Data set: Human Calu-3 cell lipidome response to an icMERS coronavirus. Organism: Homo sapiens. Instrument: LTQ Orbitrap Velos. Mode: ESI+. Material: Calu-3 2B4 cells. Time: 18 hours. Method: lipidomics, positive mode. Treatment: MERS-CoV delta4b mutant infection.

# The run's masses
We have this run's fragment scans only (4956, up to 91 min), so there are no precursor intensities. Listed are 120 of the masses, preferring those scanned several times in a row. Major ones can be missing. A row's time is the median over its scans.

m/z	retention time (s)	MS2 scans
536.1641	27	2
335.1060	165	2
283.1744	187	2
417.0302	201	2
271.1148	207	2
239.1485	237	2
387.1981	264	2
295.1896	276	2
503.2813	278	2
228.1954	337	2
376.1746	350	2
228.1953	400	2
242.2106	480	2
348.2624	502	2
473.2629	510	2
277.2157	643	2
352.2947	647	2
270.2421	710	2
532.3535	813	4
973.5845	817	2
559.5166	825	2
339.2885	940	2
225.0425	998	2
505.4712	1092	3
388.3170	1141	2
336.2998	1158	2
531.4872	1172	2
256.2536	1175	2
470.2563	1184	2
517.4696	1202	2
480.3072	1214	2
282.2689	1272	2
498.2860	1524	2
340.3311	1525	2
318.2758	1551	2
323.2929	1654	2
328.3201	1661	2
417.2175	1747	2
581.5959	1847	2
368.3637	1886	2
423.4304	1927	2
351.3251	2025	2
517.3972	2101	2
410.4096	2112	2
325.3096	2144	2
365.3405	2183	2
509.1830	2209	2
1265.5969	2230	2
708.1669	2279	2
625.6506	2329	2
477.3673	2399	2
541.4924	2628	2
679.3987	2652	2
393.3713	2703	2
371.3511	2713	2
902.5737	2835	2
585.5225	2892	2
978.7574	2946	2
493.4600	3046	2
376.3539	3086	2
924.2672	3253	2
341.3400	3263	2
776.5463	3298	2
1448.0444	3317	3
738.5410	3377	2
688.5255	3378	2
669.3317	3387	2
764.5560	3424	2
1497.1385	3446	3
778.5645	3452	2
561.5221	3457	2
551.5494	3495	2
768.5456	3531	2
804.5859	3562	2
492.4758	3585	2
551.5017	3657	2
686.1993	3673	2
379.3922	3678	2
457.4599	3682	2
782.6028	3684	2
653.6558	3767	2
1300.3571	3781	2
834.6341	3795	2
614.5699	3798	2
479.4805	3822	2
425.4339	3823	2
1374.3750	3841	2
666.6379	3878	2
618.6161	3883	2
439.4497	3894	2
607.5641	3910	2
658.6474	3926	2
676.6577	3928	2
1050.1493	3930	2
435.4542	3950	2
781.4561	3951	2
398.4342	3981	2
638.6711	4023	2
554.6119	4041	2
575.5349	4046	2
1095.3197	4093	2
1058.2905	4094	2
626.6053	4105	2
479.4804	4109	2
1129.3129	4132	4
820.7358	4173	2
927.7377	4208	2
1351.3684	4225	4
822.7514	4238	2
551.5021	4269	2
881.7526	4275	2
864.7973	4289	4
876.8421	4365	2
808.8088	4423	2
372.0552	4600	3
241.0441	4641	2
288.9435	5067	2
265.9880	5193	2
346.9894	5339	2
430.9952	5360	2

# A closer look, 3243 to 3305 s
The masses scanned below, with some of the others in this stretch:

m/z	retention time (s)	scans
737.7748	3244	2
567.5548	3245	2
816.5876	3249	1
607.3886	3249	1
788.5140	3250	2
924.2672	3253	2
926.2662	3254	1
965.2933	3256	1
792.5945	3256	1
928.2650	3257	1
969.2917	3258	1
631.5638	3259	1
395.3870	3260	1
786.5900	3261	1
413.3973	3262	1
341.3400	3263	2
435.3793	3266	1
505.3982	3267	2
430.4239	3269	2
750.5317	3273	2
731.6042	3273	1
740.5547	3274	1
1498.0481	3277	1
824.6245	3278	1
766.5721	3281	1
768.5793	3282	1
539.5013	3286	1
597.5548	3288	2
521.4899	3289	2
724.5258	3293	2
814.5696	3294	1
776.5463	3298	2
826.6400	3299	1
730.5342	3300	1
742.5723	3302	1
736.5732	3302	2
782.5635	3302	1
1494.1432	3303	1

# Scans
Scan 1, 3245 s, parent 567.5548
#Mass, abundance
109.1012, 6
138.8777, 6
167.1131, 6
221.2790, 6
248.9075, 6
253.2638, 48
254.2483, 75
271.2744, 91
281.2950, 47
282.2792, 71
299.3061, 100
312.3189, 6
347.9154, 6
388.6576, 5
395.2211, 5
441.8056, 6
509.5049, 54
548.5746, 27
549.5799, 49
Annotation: Likely inorganic or metal-containing ion. A better scan would help confirm this. (p = 0.78)

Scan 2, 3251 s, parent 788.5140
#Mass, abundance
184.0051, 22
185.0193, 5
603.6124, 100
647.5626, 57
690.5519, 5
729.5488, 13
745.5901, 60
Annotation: Best ion formula, uncertain: C43H76NNaO8P+. A better scan would help confirm this. Much of the strong signal is not assigned to this ion.

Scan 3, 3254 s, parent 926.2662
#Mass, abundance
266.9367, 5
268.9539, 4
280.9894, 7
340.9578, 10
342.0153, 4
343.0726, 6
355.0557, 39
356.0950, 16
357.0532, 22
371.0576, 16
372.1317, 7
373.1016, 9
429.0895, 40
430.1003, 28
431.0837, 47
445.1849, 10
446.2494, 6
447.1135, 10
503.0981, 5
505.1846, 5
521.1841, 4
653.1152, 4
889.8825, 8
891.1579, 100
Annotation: Likely siloxane background ion. A better scan would help confirm this. (p = 0.93)

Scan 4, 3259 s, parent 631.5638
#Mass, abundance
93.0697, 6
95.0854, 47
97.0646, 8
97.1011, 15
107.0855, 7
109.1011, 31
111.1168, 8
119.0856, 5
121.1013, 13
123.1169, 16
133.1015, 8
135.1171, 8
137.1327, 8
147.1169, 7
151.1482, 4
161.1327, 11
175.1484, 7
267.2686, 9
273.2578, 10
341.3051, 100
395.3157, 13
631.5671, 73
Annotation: Likely formula C41H76O5 ([M+H-H2O]+, ion C41H75O4+). (p = 0.91). Class: Glycerolipids.
Peak assignments:
93.0697: C7H9+
95.0854: C7H11+
97.0646: C6H9O+
97.1011: C7H13+
107.0855: C8H11+
109.1011: C8H13+
111.1168: C8H15+
119.0856: C9H11+
121.1013: C9H13+
123.1169: C9H15+
133.1015: C10H13+
135.1171: C10H15+
137.1327: C10H17+
147.1169: C11H15+
151.1482: C11H19+
161.1327: C12H17+
175.1484: C13H19+
267.2686: C18H35O+
273.2578: C20H33+
341.3051: C21H41O3+
395.3157: C24H43O4+
631.5671: C41H75O4+ (precursor)

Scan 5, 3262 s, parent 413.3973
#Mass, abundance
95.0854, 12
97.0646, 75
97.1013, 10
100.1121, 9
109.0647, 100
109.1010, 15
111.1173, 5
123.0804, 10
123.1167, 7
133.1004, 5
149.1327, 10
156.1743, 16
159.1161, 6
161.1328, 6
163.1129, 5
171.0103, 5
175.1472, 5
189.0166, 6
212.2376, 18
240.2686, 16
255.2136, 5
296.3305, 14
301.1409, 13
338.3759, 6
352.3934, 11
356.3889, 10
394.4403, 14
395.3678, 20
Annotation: Best ion formula, uncertain: C26H53O3+. (p = 0.68).
Peak assignments:
95.0854: C7H11+
97.0646: C6H9O+
97.1013: C7H13+
109.0647: C7H9O+
109.1010: C8H13+
111.1173: C8H15+
123.0804: C8H11O+
123.1167: C9H15+
133.1004: C10H13+
149.1327: C11H17+
161.1328: C12H17+

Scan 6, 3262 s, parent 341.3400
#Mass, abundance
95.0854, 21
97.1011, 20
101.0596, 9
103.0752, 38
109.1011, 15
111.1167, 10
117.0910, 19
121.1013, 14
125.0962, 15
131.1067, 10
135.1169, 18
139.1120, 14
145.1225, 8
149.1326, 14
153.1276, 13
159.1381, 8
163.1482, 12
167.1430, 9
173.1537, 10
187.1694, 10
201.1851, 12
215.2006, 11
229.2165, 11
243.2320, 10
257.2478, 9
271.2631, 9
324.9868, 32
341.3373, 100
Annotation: By mass alone: 173.1537 C10H21O2+, 159.1381 C9H19O2+, 145.1225 C8H17O2+, 139.1120 C9H15O+, 135.1169 C10H15+, 131.1067 C7H15O2+, 125.0962 C8H13O+, 121.1013 C9H13+, 117.0910 C6H13O2+, 111.1167 C8H15+, 109.1011 C8H13+, 97.1011 C7H13+, 95.0854 C7H11+.

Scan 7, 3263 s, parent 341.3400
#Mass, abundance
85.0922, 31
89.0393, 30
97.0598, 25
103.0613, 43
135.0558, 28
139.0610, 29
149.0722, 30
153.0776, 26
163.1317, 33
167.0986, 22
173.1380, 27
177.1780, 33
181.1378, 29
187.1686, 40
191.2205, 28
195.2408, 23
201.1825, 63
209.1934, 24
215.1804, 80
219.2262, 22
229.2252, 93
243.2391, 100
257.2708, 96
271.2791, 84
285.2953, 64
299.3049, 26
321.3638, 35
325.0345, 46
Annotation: Best ion formula, uncertain: C22H45O2+. Much of the strong signal is not assigned to this ion.

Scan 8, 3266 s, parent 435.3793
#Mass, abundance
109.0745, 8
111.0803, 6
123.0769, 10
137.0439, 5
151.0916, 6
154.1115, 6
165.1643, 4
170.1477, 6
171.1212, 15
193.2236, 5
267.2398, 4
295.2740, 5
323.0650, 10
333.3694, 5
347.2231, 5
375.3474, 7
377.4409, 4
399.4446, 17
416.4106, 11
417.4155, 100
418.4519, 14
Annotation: Best ion formula, uncertain: C26H52NaO3+. Another ion of the same compound would help confirm this.

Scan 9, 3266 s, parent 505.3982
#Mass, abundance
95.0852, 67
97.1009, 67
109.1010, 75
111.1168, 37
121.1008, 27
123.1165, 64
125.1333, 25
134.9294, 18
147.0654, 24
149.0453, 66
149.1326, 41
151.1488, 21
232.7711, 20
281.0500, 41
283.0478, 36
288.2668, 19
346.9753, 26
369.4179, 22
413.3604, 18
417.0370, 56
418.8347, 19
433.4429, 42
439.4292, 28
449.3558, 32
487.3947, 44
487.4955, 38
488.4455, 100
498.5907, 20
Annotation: By mass alone: 151.1488 C11H19+, 149.1326 C11H17+, 125.1333 C9H17+, 123.1165 C9H15+, 121.1008 C9H13+, 111.1168 C8H15+, 109.1010 C8H13+, 97.1009 C7H13+, 95.0852 C7H11+.

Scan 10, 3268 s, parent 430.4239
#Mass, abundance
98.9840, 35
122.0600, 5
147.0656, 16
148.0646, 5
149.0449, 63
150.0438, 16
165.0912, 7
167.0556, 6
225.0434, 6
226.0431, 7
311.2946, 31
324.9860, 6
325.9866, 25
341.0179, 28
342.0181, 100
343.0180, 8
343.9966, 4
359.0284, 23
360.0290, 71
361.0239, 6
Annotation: Best ion formula, uncertain: C26H56NO3+. Another ion of the same compound would help confirm this. Much of the strong signal is not assigned to this ion.

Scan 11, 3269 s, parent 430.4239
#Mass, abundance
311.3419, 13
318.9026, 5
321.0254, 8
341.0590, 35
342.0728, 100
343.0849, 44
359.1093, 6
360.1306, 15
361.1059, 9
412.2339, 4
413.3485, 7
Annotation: Best ion formula, uncertain: C26H56NO3+. Another ion of the same compound would help confirm this. Much of the strong signal is not assigned to this ion.

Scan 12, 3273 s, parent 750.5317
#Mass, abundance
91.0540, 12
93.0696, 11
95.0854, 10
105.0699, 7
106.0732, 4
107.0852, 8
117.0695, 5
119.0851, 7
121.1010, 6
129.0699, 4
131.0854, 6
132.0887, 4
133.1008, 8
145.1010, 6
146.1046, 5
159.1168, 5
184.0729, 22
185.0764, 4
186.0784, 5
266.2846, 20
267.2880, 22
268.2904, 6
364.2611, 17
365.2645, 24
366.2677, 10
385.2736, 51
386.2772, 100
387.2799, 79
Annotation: By mass alone: 145.1010 C11H13+, 133.1008 C10H13+, 131.0854 C10H11+, 121.1010 C9H13+, 119.0851 C9H11+, 117.0695 C9H9+, 107.0852 C8H11+, 105.0699 C8H9+, 95.0854 C7H11+, 93.0696 C7H9+, 91.0540 C7H7+.

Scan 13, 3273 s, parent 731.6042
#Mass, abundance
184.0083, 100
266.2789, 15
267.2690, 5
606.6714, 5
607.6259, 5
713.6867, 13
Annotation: The ion is C41H84N2O6P+. A better scan would help confirm this.

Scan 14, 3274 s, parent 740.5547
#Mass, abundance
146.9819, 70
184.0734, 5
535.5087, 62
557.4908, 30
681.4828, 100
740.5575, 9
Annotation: Tentatively the lipid PC O-32:1 (C40H80NO7P, [M+Na]+). (p = 0.55).
Peak assignments:
146.9819: C2H5NaO4P+
681.4828: C37H71NaO7P+ (loss of C3H9N)
740.5575: C40H80NNaO7P+ (precursor)

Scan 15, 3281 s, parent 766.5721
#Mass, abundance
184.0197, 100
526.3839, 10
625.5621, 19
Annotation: Best ion formula, uncertain: C44H81NO7P+. Much of the strong signal is not assigned to this ion.

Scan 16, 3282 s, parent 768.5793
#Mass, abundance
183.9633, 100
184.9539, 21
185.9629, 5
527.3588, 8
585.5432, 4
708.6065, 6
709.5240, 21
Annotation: Best ion formula, uncertain: C44H81NO7P+. What was isolated is the M+2 isotope of that ion.

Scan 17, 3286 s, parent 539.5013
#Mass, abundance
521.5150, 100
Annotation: Likely inorganic or metal-containing ion. (p = 0.65)

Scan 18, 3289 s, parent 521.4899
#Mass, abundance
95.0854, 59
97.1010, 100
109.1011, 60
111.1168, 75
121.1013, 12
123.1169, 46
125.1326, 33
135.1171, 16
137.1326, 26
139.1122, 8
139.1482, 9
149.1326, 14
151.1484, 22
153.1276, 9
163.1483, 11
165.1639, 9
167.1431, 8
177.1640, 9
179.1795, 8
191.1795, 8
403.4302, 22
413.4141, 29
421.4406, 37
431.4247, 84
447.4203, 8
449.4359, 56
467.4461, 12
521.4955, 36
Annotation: Tentative formulas, best first: C34H65O3+ 0.64. Assuming C34H65O3+: fragment formulas: 467.4461 C30H59O3+, 449.4359 C30H57O2+, 447.4203 C30H55O2+, 431.4247 C30H55O+, 421.4406 C29H57O+, 403.4302 C29H55+, 191.1795 C14H23+, 179.1795 C13H23+, 177.1640 C13H21+, 167.1431 C11H19O+, 165.1639 C12H21+, 163.1483 C12H19+, 153.1276 C10H17O+, 151.1484 C11H19+, 149.1326 C11H17+, 139.1482 C10H19+, 139.1122 C9H15O+, 137.1326 C10H17+, 135.1171 C10H15+, 125.1326 C9H17+, 123.1169 C9H15+, 121.1013 C9H13+, 111.1168 C8H15+, 109.1011 C8H13+, 97.1010 C7H13+, 95.0854 C7H11+.

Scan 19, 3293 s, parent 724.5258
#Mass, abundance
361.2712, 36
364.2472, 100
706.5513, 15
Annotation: Best ion formula, uncertain: C41H75NO7P+. A better scan would help confirm this. (p = 0.70).
Peak assignments:
364.2472: C21H34NO4+

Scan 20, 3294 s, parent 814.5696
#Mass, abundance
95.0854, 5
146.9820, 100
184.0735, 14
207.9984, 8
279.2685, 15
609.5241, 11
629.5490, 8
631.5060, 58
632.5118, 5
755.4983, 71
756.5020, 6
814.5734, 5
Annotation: Likely the lipid PC O-38:6 (C46H82NO7P, [M+Na]+). (p = 0.86).
Peak assignments:
95.0854: C7H11+
146.9820: C2H5NaO4P+
207.9984: C3H8NNaO6P+
279.2685: C19H35O+
755.4983: C43H73NaO7P+ (loss of C3H9N)
814.5734: C46H82NNaO7P+ (precursor)

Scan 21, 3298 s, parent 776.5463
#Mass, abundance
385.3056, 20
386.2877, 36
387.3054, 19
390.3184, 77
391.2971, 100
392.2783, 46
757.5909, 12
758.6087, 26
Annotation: Best ion formula, uncertain: C45H77NO7P+. What was isolated is the M+2 isotope of that ion.

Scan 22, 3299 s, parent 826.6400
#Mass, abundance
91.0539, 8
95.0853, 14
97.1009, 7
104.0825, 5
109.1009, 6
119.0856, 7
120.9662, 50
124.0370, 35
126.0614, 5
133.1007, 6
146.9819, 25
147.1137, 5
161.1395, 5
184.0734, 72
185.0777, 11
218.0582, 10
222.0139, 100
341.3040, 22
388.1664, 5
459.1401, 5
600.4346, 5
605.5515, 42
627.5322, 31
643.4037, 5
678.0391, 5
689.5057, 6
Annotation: By mass alone: 133.1007 C10H13+, 119.0856 C9H11+, 109.1009 C8H13+, 97.1009 C7H13+, 95.0853 C7H11+, 91.0539 C7H7+.

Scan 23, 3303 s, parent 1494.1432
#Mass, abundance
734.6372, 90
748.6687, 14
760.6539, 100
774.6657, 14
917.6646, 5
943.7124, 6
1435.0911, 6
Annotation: Best ion formula, uncertain: C80H164N2NaO16P2+. Another ion of the same compound would help confirm this. Much of the strong signal is not assigned to this ion.

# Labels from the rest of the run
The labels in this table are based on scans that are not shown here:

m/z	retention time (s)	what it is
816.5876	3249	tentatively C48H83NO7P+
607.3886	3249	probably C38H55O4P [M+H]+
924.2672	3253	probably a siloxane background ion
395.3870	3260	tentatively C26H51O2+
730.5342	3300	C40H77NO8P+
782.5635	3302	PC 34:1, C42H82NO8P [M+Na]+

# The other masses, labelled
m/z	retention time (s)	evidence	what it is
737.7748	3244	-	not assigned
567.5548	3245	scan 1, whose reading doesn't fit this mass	not assigned
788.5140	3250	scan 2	tentatively C43H76NNaO8P+ (the spectrum may be mixed)
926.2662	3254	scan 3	probably a siloxane background ion
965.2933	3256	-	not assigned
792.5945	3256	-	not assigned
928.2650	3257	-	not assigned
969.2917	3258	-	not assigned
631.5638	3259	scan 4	probably C41H76O5 [M+H-H2O]+
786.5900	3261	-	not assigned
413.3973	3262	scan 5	tentatively C26H53O3+
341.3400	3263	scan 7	tentatively C22H45O2+ (the spectrum may be mixed)
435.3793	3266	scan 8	tentatively C26H52NaO3+
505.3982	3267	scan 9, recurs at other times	not assigned (perhaps background, or a peak's tail)
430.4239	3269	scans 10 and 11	tentatively C26H56NO3+ (the spectrum may be mixed)
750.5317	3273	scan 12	not assigned
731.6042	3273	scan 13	probably C41H84N2O6P+
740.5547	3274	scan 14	tentatively PC O-32:1, C40H80NO7P [M+Na]+
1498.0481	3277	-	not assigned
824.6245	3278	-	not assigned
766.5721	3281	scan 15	tentatively C44H81NO7P+ (the spectrum may be mixed)
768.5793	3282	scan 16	perhaps an isotope peak of C44H81NO7P+
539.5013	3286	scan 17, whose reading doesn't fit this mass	not assigned
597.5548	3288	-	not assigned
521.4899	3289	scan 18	not assigned
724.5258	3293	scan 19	tentatively C41H75NO7P+
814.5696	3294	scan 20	likely PC O-38:6, C46H82NO7P [M+Na]+
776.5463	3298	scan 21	perhaps an isotope peak of C45H77NO7P+
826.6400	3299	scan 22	not assigned
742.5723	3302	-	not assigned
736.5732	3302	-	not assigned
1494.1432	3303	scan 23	tentatively C80H164N2NaO16P2+ (the spectrum may be mixed)